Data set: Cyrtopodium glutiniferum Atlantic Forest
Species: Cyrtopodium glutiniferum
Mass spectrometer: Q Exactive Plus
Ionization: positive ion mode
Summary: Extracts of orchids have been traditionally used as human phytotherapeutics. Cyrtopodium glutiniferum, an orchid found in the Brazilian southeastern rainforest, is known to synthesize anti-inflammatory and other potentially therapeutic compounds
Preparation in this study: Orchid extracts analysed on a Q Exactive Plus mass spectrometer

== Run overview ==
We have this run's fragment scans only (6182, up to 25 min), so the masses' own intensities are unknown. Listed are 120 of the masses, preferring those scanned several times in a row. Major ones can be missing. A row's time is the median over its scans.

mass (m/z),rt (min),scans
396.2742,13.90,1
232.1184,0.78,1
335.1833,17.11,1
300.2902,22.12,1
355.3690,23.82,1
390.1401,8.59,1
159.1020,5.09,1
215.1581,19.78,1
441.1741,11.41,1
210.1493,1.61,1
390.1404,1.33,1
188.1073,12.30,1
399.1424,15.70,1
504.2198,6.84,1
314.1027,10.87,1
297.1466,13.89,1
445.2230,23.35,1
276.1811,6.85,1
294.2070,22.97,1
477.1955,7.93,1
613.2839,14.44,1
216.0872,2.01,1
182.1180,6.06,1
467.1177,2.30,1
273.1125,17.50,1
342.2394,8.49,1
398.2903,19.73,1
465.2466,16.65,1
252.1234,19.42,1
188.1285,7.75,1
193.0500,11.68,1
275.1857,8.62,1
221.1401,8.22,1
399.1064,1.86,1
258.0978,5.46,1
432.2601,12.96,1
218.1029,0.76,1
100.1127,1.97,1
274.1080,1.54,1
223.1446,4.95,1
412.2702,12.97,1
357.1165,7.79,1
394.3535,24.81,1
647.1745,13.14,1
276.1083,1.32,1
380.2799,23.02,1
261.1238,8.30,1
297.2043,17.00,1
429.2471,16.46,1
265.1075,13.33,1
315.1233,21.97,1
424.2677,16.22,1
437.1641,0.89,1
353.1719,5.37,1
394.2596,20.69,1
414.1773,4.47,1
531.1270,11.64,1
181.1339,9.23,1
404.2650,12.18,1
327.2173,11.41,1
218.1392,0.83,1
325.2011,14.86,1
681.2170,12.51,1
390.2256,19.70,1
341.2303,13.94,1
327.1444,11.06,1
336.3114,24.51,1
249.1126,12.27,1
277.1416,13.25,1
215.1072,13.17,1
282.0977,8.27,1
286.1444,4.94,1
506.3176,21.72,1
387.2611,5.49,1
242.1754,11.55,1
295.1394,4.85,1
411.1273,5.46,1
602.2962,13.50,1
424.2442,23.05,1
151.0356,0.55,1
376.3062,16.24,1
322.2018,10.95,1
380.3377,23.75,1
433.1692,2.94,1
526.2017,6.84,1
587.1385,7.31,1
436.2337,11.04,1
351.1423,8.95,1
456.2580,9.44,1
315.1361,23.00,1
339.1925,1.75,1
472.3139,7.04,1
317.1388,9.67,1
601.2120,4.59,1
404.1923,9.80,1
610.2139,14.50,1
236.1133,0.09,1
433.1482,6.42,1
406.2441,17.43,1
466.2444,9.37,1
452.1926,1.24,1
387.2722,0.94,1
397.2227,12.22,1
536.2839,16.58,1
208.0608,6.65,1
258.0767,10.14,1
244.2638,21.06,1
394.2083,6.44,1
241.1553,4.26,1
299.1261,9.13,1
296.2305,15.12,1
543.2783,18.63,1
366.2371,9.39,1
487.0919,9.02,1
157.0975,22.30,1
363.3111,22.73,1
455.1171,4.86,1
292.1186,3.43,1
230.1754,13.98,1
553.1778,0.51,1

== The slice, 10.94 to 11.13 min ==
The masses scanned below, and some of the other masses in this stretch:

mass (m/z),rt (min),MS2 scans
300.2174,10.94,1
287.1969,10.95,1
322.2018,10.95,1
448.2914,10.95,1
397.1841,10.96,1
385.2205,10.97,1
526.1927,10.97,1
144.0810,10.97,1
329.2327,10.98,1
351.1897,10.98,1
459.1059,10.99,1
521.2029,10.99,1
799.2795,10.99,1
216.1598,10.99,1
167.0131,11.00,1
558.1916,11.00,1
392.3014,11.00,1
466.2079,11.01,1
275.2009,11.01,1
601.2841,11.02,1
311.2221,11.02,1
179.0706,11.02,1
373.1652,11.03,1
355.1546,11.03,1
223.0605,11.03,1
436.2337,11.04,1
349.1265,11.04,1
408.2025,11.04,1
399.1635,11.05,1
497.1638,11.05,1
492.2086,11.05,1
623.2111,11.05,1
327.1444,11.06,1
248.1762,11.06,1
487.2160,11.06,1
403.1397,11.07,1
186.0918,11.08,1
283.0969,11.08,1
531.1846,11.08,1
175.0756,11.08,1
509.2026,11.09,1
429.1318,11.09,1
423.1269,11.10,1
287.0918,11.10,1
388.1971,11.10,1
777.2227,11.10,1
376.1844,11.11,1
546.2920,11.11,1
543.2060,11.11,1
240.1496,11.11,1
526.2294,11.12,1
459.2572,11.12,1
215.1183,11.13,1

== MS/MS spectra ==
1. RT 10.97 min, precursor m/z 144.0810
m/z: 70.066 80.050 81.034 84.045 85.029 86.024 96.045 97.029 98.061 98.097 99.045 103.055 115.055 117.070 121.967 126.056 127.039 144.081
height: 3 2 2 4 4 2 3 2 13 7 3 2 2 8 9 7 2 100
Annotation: Best ion formula, uncertain: C10H10N+.

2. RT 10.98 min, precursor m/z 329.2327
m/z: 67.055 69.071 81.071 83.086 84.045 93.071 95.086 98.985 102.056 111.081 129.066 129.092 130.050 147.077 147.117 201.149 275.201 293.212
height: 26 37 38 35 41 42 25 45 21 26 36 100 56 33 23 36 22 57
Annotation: The ion is C18H33O5+. Another ion of the same compound would help confirm this.
Peaks:
293.212: C18H29O3+
201.149: C11H21O3+
147.117: C11H15+
129.092: C7H13O2+
111.081: C7H11O+
95.086: C7H11+
93.071: C7H9+
83.086: C6H11+
81.071: C6H9+
69.071: C5H9+
67.055: C5H7+

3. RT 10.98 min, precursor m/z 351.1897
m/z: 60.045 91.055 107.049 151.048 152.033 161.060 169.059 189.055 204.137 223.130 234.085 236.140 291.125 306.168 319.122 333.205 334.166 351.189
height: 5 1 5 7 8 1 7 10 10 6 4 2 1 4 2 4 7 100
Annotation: Low-mass fragments fit 107.049 C7H7O+, 91.055 C7H7+, 60.045 C2H6NO+. Formula candidates: C16H28N2NaO5+, score 0.23. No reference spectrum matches.

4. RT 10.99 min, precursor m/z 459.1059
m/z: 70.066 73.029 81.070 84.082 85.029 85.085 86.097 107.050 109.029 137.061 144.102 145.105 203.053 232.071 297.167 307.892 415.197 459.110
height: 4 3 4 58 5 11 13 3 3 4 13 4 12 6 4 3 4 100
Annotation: Low-mass fragments fit 144.102 C7H14NO2+, 137.061 C8H9O2+, 109.029 C6H5O2+, 107.050 C7H7O+, 86.097 C5H12N+, 85.029 C4H5O2+, 84.082 C5H10N+, 81.070 C6H9+, 70.066 C4H8N+. Often a marker: 86.097 (leucine or isoleucine immonium), 84.082 (lysine or pipecolate immonium); isomers are possible. Formula: undetermined. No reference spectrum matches.

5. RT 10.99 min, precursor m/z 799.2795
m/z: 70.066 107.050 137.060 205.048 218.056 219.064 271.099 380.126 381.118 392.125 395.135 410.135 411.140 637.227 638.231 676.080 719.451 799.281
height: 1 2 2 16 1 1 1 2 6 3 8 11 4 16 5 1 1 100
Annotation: Mass differences fit C6H10O5 to 637.227. Low-mass fragments fit 137.060 C8H9O2+, 107.050 C7H7O+. Formula: undetermined. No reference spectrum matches.

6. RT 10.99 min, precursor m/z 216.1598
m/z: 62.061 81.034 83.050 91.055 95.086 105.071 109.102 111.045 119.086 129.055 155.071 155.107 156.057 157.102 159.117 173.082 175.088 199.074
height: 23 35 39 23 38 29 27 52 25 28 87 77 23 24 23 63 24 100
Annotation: Likely formula C11H21NO3 ([M+H]+, ion C11H22NO3+).
Peaks:
155.107: C9H15O2+
129.055: C6H9O3+
119.086: C9H11+
111.045: C6H7O2+
109.102: C8H13+
105.071: C8H9+
95.086: C7H11+
91.055: C7H7+
83.050: C5H7O+
81.034: C5H5O+
62.061: C2H8NO+

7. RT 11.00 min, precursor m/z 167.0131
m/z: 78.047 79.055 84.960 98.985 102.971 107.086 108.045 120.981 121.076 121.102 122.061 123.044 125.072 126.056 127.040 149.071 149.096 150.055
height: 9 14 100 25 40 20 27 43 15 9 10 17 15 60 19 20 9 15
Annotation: Probably not a sample metabolite as such: calcium adduct ion, CaC5H7N2O2+.

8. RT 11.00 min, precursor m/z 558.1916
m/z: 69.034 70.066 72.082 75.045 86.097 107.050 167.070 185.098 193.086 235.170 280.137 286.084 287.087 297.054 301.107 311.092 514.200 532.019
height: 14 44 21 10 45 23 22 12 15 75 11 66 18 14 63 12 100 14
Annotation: Low-mass fragments fit 107.050 C7H7O+, 86.097 C5H12N+, 72.082 C4H10N+, 70.066 C4H8N+, 69.034 C4H5O+. Often a marker: 86.097 (leucine or isoleucine immonium), 70.066 (proline immonium); isomers are possible. Formula: undetermined. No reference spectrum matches.

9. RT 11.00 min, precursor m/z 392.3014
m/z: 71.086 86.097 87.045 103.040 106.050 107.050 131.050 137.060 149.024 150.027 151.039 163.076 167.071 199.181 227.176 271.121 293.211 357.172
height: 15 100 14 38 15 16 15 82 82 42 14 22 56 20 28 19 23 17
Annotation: Low-mass fragments fit 151.039 C8H7O3+, 107.050 C7H7O+, 106.050 C3H8NO3+, 103.040 C4H7O3+, 87.045 C4H7O2+, 86.097 C5H12N+, 71.086 C5H11+. Often a marker: 86.097 (leucine or isoleucine immonium); isomers are possible. Formula: undetermined. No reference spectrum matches.

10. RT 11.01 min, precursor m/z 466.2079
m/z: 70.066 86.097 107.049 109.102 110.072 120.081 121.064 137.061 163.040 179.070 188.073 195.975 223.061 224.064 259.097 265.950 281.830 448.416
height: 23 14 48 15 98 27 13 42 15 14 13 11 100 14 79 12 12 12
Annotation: Low-mass fragments fit 137.061 C8H9O2+, 120.081 C8H10N+, 110.072 C5H8N3+, 109.102 C8H13+, 107.049 C7H7O+, 86.097 C5H12N+, 70.066 C4H8N+. Often a marker: 120.081 (phenylalanine immonium), 110.072 (histidine immonium), 70.066 (proline immonium); isomers are possible. Formula: undetermined. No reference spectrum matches.

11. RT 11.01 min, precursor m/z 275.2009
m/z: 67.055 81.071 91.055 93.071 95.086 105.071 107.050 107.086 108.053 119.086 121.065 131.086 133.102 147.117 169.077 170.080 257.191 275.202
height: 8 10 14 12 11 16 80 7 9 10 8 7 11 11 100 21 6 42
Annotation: The ion is C18H27O2+.
Peaks:
275.202: C18H27O2+ (precursor)
257.191: C18H25O+
147.117: C11H15+
133.102: C10H13+
131.086: C10H11+
121.065: C8H9O+
119.086: C9H11+
107.086: C8H11+
107.050: C7H7O+
105.071: C8H9+
95.086: C7H11+
93.071: C7H9+
91.055: C7H7+
81.071: C6H9+
67.055: C5H7+

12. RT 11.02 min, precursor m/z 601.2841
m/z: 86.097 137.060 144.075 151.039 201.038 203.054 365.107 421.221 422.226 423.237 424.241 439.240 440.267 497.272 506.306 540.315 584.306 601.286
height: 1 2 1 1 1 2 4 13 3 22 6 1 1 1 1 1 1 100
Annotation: Likely formula C27H46O13 ([M+Na]+, ion C27H46NaO13+).
Peaks:
601.286: C27H46NaO13+ (precursor)
423.237: C21H36NaO7+
421.221: C21H34NaO7+
365.107: C12H22NaO11+
203.054: C6H12NaO6+
201.038: C6H10NaO6+
151.039: C8H7O3+
137.060: C8H9O2+

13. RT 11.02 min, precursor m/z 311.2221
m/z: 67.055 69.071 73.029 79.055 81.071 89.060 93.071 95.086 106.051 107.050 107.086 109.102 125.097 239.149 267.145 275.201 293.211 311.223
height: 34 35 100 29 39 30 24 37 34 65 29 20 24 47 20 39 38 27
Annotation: The ion is C18H31O4+.
Peaks:
311.223: C18H31O4+ (precursor)
275.201: C18H27O2+
125.097: C8H13O+
109.102: C8H13+
107.086: C8H11+
107.050: C7H7O+
95.086: C7H11+
93.071: C7H9+
81.071: C6H9+
79.055: C6H7+
73.029: C3H5O2+
69.071: C5H9+
67.055: C5H7+

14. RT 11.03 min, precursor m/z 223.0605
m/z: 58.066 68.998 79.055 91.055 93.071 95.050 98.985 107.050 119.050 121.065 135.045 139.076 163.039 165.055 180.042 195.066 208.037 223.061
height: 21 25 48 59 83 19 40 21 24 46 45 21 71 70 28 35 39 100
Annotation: The ion is C11H11O5+.
Peaks:
223.061: C11H11O5+ (precursor)
208.037: C10H8O5+•
195.066: C10H11O4+
180.042: C9H8O4+•
165.055: C9H9O3+
163.039: C9H7O3+
139.076: C8H11O2+
135.045: C8H7O2+
121.065: C8H9O+
119.050: C8H7O+
107.050: C7H7O+
95.050: C6H7O+
93.071: C7H9+
91.055: C7H7+
79.055: C6H7+
68.998: C3HO2+

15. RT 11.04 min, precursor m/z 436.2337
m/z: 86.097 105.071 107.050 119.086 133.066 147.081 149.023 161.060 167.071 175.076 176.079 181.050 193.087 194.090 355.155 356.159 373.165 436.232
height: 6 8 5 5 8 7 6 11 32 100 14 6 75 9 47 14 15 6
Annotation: Likely formula C23H30O7 ([M+NH4]+, ion C23H34NO7+).
Peaks:
436.232: C23H34NO7+ (precursor)
355.155: C21H23O5+
193.087: C11H13O3+
181.050: C9H9O4+
175.076: C11H11O2+
167.071: C9H11O3+
161.060: C10H9O2+
149.023: C8H5O3+
147.081: C10H11O+
133.066: C9H9O+
119.086: C9H11+
107.050: C7H7O+
105.071: C8H9+

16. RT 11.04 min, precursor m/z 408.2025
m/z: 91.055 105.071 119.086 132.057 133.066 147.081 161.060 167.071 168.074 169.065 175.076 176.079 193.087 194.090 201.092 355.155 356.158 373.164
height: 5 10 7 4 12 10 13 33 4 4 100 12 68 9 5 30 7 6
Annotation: Likely formula C21H26O7 ([M+NH4]+, ion C21H30NO7+).
Peaks:
355.155: C21H23O5+
201.092: C13H13O2+
193.087: C11H13O3+
175.076: C11H11O2+
169.065: C12H9O+
167.071: C9H11O3+
161.060: C10H9O2+
147.081: C10H11O+
133.066: C9H9O+
119.086: C9H11+
105.071: C8H9+
91.055: C7H7+

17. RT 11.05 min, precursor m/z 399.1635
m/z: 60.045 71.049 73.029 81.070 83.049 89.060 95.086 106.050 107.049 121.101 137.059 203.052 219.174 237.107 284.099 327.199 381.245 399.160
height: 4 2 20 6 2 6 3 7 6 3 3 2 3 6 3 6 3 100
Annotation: Low-mass fragments fit 121.101 C9H13+, 107.049 C7H7O+, 95.086 C7H11+, 89.060 C4H9O2+, 83.049 C5H7O+, 81.070 C6H9+, 73.029 C3H5O2+, 71.049 C4H7O+, 60.045 C2H6NO+. Often a marker: 89.060 (polyethylene glycol unit); isomers are possible. Formula: undetermined. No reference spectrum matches.

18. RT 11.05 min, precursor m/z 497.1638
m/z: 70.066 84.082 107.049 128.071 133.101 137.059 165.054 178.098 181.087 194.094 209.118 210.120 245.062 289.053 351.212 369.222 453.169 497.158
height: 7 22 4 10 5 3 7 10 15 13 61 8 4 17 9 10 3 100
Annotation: Low-mass fragments fit 107.049 C7H7O+, 84.082 C5H10N+, 70.066 C4H8N+. Often a marker: 84.082 (lysine or pipecolate immonium); isomers are possible. Formula: undetermined. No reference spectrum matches.

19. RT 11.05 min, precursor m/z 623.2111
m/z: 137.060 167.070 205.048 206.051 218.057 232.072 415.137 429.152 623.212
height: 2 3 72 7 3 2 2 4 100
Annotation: Likely formula C31H36O12 ([M+Na]+, ion C31H36NaO12+).
Peaks:
623.212: C31H36NaO12+ (precursor)
205.048: C9H10NaO4+
167.070: C9H11O3+

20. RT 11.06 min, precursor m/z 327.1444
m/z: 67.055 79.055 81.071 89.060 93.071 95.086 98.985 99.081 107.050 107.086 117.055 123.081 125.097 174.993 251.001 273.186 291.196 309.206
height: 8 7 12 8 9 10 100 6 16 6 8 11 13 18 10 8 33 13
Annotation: The ion is C16H23O7+. Another ion of the same compound would help confirm this. Much of the strong signal is not assigned to this ion.

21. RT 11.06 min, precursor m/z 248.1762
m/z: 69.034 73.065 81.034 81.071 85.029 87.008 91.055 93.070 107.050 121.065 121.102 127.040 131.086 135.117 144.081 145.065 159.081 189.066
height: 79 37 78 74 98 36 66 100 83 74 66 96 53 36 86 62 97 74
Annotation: Low-mass fragments fit 159.081 C11H11O+, 145.065 C10H9O+, 144.081 C10H10N+, 135.117 C10H15+, 131.086 C10H11+, 121.102 C9H13+, 121.065 C8H9O+, 107.050 C7H7O+, 93.070 C7H9+, 91.055 C7H7+, 81.071 C6H9+, 81.034 C5H5O+, 73.065 C4H9O+, 69.034 C4H5O+. Often a marker: 91.055 (benzyl or tropylium); isomers are possible. Formula: undetermined. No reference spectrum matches.

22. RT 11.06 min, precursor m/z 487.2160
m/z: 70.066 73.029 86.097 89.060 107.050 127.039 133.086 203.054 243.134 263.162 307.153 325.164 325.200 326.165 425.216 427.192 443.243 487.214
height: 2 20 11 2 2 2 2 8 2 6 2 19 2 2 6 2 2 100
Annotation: Mass differences fit C6H10O5 to 325.164. Low-mass fragments fit 133.086 C6H13O3+, 127.039 C6H7O3+, 107.050 C7H7O+, 89.060 C4H9O2+, 86.097 C5H12N+, 73.029 C3H5O2+, 70.066 C4H8N+. Often a marker: 86.097 (leucine or isoleucine immonium); isomers are possible. Formula: undetermined. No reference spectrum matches.

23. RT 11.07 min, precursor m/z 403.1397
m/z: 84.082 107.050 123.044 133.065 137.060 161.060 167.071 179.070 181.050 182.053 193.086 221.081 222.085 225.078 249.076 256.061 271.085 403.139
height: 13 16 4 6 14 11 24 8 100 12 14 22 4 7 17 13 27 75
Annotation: Low-mass fragments fit 107.050 C7H7O+, 84.082 C5H10N+. Formula: undetermined. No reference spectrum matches.

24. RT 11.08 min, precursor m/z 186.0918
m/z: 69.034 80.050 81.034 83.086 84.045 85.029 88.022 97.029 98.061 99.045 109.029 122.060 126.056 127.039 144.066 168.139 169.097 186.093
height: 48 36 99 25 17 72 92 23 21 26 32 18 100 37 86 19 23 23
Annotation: Best ion formula, uncertain: C12H12NO+. Much of the strong signal is not assigned to this ion.

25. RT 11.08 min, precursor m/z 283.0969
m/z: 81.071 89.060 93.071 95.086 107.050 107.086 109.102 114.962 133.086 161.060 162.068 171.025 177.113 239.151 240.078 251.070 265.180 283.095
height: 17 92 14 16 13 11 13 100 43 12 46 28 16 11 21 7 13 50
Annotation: Low-mass fragments fit 133.086 C6H13O3+, 107.050 C7H7O+, 95.086 C7H11+, 93.071 C7H9+, 89.060 C4H9O2+, 81.071 C6H9+. Often a marker: 133.086 (polyethylene glycol unit), 89.060 (polyethylene glycol unit); isomers are possible. Formula: undetermined. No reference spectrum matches.

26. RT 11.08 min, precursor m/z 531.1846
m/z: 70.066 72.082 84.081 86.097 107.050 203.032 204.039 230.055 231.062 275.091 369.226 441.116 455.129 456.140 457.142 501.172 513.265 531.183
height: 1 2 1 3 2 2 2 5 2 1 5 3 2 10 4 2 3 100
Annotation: Low-mass fragments fit 107.050 C7H7O+, 86.097 C5H12N+, 84.081 C5H10N+, 72.082 C4H10N+, 70.066 C4H8N+. Often a marker: 86.097 (leucine or isoleucine immonium); isomers are possible. Formula: undetermined. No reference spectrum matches.

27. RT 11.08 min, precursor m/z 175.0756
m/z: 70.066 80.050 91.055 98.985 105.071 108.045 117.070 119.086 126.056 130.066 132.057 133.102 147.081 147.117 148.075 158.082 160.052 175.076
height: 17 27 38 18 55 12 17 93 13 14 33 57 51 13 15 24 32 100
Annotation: Mass differences fit CO to 147.081. Low-mass fragments fit 147.081 C10H11O+, 130.066 C9H8N+, 119.086 C9H11+, 117.070 C9H9+, 108.045 C6H6NO+, 105.071 C8H9+, 91.055 C7H7+, 80.050 C5H6N+, 70.066 C4H8N+. Often a marker: 91.055 (benzyl or tropylium), 70.066 (proline immonium); isomers are possible. Formula: undetermined. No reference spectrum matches.

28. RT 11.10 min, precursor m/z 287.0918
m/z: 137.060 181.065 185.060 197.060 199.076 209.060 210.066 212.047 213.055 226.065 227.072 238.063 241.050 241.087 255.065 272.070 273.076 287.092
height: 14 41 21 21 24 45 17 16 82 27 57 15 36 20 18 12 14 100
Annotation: The ion is C16H15O5+.
Peaks:
287.092: C16H15O5+ (precursor)
272.070: C15H12O5+•
241.087: C15H13O3+
241.050: C14H9O4+
227.072: C14H11O3+
226.065: C14H10O3+•
213.055: C13H9O3+
209.060: C14H9O2+
199.076: C13H11O2+
197.060: C13H9O2+
185.060: C12H9O2+
181.065: C13H9O+
137.060: C8H9O2+

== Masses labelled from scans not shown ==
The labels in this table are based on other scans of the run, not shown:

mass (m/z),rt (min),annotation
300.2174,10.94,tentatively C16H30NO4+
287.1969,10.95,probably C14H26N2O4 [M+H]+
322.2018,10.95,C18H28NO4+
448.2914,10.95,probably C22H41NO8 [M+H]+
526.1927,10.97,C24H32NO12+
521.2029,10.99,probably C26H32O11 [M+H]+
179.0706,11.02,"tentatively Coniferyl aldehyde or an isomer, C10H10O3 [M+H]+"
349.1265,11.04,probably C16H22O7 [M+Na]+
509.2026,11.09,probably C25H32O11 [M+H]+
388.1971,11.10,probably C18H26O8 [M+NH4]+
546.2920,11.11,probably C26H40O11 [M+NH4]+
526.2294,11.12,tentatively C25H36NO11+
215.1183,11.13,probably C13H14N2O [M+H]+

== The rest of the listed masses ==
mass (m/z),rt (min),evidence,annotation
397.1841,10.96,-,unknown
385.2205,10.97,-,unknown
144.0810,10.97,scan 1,tentatively C10H10N+
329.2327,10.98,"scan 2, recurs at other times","probably C18H33O5+ (perhaps background, or a peak's tail)"
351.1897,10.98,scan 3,unknown
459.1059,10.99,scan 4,unknown
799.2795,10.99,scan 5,unknown
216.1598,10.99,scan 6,probably C11H21NO3 [M+H]+
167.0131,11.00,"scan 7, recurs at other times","probably a calcium adduct ion (perhaps background, or a peak's tail)"
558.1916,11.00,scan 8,unknown
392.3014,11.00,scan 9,unknown
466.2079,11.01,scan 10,unknown
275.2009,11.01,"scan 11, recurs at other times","C18H27O2+ (perhaps background, or a peak's tail)"
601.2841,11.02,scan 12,probably C27H46O13 [M+Na]+
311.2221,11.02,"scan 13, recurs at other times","C18H31O4+ (perhaps background, or a peak's tail)"
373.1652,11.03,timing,probably [M+H-H2O]+ of the molecule that gives 408.2025 (C21H26O7)
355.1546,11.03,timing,probably [M+H-2H2O]+ of the molecule that gives 408.2025 (C21H26O7)
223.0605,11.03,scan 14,C11H11O5+
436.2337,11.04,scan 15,probably C23H30O7 [M+NH4]+
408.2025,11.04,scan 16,probably C21H26O7 [M+NH4]+
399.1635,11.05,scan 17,unknown
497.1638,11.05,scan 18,unknown
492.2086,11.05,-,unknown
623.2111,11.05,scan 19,probably C31H36O12 [M+Na]+
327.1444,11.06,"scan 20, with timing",probably [M+H]+ of the molecule that gives 349.1265 (C16H22O7)
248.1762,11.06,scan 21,unknown
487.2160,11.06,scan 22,unknown
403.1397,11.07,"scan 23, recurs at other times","unknown (perhaps background, or a peak's tail)"
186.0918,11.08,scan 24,tentatively C12H12NO+ (the spectrum may be mixed)
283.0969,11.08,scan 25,unknown
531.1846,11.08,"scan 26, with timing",probably [M+Na]+ of the molecule that gives 509.2026 (C25H32O11)
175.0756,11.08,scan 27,unknown
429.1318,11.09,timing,probably [M+K]+ of the molecule that gives 408.2025 (C21H26O7)
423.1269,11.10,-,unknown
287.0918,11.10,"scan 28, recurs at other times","C16H15O5+ (perhaps background, or a peak's tail)"
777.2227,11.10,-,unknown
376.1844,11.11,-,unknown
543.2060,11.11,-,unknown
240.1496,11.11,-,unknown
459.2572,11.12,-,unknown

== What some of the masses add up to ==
- At 11.04 min, 2 masses probably come from one molecule, C16H22O7: 349.1265 [M+Na]+ and 327.1444 [M+H]+.
- At 11.04 min, 4 masses probably come from one molecule, C21H26O7: 408.2025 [M+NH4]+, 429.1318 [M+K]+, 373.1652 [M+H-H2O]+ and 355.1546 [M+H-2H2O]+.
- At 11.09 min, 2 masses probably come from one molecule, C25H32O11: 509.2026 [M+H]+ and 531.1846 [M+Na]+.